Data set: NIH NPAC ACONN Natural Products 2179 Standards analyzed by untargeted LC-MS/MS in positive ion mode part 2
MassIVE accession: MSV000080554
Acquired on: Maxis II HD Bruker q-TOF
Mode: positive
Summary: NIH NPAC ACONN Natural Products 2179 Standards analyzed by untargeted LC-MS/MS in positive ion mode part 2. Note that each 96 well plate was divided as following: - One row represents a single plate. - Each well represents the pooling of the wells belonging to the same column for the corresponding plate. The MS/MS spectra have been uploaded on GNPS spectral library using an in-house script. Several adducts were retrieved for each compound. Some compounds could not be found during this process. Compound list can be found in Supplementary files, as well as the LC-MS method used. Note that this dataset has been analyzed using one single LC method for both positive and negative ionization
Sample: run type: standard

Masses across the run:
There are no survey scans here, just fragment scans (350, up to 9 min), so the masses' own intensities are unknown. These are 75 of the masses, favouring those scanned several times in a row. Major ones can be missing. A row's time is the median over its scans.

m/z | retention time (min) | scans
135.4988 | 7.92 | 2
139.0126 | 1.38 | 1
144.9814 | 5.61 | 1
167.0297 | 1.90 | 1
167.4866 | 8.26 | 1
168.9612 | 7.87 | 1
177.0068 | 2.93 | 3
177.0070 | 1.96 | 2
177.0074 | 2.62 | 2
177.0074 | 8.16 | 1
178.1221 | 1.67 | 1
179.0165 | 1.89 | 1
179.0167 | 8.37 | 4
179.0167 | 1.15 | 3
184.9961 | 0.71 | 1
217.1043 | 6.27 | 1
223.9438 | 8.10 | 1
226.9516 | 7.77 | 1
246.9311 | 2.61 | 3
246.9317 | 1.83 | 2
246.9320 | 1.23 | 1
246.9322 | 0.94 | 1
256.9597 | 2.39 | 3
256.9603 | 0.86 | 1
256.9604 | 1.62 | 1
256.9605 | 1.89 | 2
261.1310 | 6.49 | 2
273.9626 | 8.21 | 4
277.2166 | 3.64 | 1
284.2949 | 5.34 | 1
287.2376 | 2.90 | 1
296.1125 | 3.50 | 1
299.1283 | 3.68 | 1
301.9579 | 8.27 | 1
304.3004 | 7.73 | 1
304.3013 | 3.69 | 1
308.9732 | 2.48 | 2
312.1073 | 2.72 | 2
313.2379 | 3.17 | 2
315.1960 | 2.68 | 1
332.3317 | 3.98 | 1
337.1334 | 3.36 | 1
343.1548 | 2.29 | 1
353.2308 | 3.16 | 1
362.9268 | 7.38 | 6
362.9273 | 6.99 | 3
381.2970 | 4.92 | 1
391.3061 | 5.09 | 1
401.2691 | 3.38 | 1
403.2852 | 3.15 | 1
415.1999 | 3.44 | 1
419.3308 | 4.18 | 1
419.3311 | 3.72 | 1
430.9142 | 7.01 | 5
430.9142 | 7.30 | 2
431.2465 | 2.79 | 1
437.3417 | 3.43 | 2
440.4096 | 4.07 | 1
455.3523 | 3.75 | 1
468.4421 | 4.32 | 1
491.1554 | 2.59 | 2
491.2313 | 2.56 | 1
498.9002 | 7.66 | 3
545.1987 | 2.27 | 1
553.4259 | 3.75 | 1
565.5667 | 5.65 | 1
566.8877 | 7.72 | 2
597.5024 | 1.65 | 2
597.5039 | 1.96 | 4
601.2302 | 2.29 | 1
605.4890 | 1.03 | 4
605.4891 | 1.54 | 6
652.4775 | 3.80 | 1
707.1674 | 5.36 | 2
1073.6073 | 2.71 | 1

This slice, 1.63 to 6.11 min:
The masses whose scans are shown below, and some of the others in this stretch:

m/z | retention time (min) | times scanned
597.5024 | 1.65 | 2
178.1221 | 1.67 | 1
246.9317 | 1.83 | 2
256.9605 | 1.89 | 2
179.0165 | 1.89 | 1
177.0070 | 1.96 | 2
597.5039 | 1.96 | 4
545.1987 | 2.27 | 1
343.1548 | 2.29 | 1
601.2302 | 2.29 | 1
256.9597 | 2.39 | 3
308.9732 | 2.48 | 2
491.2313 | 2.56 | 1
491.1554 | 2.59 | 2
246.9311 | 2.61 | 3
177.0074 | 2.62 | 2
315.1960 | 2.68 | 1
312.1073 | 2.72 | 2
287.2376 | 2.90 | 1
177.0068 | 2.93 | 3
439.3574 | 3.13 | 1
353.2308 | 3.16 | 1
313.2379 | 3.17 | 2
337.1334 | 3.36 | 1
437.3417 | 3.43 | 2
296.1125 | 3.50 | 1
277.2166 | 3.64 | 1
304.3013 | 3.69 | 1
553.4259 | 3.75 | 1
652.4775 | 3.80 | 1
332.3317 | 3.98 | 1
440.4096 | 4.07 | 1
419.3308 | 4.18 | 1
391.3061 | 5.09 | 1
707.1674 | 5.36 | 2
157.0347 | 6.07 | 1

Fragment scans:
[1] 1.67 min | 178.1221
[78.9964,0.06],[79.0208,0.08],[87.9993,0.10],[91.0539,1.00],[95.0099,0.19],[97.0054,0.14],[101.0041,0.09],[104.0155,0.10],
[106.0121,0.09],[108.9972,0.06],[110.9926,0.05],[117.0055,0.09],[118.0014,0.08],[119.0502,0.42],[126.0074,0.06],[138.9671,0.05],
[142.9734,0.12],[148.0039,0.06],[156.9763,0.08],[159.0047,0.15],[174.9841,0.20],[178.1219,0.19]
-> The ion is C11H16NO+.

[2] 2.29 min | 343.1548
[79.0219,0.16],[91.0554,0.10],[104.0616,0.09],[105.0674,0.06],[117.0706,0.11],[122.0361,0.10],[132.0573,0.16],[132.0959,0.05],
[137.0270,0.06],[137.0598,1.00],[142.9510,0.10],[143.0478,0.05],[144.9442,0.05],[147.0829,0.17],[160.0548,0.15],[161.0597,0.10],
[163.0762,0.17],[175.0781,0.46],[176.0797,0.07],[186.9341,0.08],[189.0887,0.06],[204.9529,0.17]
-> The ion is C20H23O5+.

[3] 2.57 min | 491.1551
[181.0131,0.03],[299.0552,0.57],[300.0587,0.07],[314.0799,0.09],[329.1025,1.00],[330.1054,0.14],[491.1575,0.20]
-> Ion C24H27O11+, likely [M+H]+ of C24H26O11; structure open.

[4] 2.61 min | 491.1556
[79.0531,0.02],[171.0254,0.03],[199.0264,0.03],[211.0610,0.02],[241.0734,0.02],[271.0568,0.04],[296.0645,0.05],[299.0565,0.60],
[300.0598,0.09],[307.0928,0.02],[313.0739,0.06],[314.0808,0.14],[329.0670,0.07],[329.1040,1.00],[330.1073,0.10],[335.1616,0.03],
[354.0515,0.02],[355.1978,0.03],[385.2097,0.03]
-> Ion C24H27O11+, likely [M+H]+ of C24H26O11; structure open.

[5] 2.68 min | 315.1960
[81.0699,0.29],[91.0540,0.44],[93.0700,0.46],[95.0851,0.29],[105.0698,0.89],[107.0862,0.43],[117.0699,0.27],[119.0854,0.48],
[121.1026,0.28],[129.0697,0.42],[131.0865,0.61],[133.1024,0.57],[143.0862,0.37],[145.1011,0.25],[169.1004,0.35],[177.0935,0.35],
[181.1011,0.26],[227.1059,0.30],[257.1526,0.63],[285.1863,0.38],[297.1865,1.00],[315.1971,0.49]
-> The ion is C20H27O3+. Class: Prenol lipids.

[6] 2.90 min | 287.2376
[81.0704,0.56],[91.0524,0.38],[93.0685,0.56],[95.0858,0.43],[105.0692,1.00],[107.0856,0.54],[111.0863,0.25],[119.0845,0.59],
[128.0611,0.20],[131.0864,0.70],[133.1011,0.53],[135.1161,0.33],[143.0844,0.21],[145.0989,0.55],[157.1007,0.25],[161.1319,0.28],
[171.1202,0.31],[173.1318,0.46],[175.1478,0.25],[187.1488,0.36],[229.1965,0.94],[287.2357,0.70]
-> The ion is C20H31O+.
Ranked candidates for C20H32O2 [M+H-H2O]+:
mestanolone, CC12CCC(=O)CC1CCC1C2CCC2(C)C1CCC2(C)O 17%
Stemodinone, CC1(C)CC(=O)CC2(C)C1CCC1CC3CC12CCC3(C)O 4%
other 79%

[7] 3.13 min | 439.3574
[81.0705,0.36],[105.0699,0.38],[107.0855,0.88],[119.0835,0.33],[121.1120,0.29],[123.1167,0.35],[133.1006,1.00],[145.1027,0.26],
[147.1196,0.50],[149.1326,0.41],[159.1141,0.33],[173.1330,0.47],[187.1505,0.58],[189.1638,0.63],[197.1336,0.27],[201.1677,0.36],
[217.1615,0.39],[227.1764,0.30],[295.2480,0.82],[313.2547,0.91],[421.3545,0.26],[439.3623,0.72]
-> The ion is C30H47O2+.

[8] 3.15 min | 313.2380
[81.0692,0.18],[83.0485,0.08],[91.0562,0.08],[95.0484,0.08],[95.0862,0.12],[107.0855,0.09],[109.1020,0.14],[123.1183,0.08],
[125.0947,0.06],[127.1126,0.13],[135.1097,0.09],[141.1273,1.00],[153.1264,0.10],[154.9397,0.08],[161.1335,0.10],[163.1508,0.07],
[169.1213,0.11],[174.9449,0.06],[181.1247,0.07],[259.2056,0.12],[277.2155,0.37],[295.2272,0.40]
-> The ion is C18H33O4+.

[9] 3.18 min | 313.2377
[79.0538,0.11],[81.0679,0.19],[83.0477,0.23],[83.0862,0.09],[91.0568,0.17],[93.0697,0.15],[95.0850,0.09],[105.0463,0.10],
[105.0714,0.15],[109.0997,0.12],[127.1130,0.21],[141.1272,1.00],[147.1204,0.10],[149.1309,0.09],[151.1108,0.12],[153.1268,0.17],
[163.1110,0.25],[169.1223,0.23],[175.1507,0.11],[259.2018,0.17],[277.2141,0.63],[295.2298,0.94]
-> The ion is C18H33O4+.

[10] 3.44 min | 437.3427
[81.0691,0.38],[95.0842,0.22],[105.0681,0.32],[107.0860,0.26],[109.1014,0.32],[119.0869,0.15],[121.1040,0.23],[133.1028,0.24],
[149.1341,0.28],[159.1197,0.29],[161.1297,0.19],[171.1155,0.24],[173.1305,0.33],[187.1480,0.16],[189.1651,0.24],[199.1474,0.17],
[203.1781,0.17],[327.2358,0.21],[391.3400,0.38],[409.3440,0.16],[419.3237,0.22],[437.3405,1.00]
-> The ion is C30H45O2+.

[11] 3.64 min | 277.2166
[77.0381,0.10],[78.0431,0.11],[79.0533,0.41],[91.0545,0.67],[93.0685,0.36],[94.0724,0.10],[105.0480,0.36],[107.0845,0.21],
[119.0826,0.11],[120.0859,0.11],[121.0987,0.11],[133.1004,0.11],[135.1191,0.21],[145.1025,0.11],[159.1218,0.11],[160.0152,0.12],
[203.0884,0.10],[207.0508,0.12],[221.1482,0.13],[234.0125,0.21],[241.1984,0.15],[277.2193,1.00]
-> The ion is C18H29O2+.

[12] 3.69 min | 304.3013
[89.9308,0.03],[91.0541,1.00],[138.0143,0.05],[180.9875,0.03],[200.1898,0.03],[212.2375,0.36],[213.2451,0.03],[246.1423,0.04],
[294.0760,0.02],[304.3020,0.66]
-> Benzododecinium, CCCCCCCCCCCC[N+](C)(C)Cc1ccccc1 or a close isomer (C21H38N, [M]+). Class: Benzene and substituted derivatives.
Ranked candidates for C21H38N [M]+:
Benzododecinium, CCCCCCCCCCCC[N+](C)(C)Cc1ccccc1 47%
other 53%

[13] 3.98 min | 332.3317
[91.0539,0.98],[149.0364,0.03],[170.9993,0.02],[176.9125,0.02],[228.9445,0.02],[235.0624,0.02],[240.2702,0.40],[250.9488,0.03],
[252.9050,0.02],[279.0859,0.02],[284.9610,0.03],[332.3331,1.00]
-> Benzyl-dimethyl-tetradecylammonium, CCCCCCCCCCCCCC[N+](C)(C)Cc1ccccc1 or a close isomer (C23H42N, [M]+). Class: Benzene and substituted derivatives.
Ranked candidates:
Benzyl-dimethyl-tetradecylammonium, CCCCCCCCCCCCCC[N+](C)(C)Cc1ccccc1 as [M]+ 39%
Piptamine(antibiotic), CCCCCCCCCCCCCCCN(C)Cc1ccccc1 as [M+H]+ 5%
N-benzylhexadecan-1-amine, CCCCCCCCCCCCCCCCNCc1ccccc1 as [M+H]+ 3%
other 53%

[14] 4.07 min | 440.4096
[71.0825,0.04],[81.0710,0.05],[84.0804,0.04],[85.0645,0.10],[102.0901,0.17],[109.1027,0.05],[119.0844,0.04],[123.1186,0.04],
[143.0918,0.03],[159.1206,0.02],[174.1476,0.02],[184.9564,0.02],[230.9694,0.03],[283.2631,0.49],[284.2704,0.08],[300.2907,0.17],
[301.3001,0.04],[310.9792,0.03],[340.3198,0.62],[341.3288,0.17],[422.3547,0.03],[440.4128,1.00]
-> Ion C27H54NO3+, likely [M+H]+ of C27H53NO3; structure open.
Ranked candidates for C27H53NO3 [M+H]+:
CCCCCCCCCCCCCCCC(=O)OCCN1C(C)(C)CC(O)CC1(C)C (in silico) 20%
other 80%

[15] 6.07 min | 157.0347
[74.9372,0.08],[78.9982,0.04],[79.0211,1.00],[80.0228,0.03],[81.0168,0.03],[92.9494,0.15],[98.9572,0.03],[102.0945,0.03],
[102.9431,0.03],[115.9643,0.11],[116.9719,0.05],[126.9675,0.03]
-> The ion is C4H13O2S2+.

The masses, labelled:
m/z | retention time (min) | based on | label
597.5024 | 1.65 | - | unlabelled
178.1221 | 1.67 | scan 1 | C11H16NO+
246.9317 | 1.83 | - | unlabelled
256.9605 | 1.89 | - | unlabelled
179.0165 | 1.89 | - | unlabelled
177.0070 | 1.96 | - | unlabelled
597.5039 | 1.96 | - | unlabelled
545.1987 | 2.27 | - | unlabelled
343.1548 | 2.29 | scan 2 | C20H23O5+
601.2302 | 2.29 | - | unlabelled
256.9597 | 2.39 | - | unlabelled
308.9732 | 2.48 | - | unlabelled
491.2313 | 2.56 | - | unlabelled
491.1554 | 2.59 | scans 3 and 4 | probably C24H26O11 [M+H]+
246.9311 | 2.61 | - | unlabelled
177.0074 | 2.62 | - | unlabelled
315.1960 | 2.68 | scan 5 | C20H27O3+
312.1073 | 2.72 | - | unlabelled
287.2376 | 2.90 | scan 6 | C20H31O+
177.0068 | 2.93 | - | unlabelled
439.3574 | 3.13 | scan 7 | C30H47O2+
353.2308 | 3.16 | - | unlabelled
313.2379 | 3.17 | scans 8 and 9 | C18H33O4+
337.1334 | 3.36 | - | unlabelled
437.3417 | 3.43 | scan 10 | C30H45O2+
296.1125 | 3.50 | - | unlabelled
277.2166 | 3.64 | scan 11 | C18H29O2+
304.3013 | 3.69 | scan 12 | Benzododecinium or an isomer, C21H38N [M]+, usually a lab contaminant
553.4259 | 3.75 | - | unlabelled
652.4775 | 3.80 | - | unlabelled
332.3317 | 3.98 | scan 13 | Benzyl-dimethyl-tetradecylammonium or an isomer, C23H42N [M]+, usually a lab contaminant
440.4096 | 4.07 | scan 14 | probably C27H53NO3 [M+H]+
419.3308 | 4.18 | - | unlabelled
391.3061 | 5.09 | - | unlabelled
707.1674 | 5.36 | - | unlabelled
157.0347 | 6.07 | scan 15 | C4H13O2S2+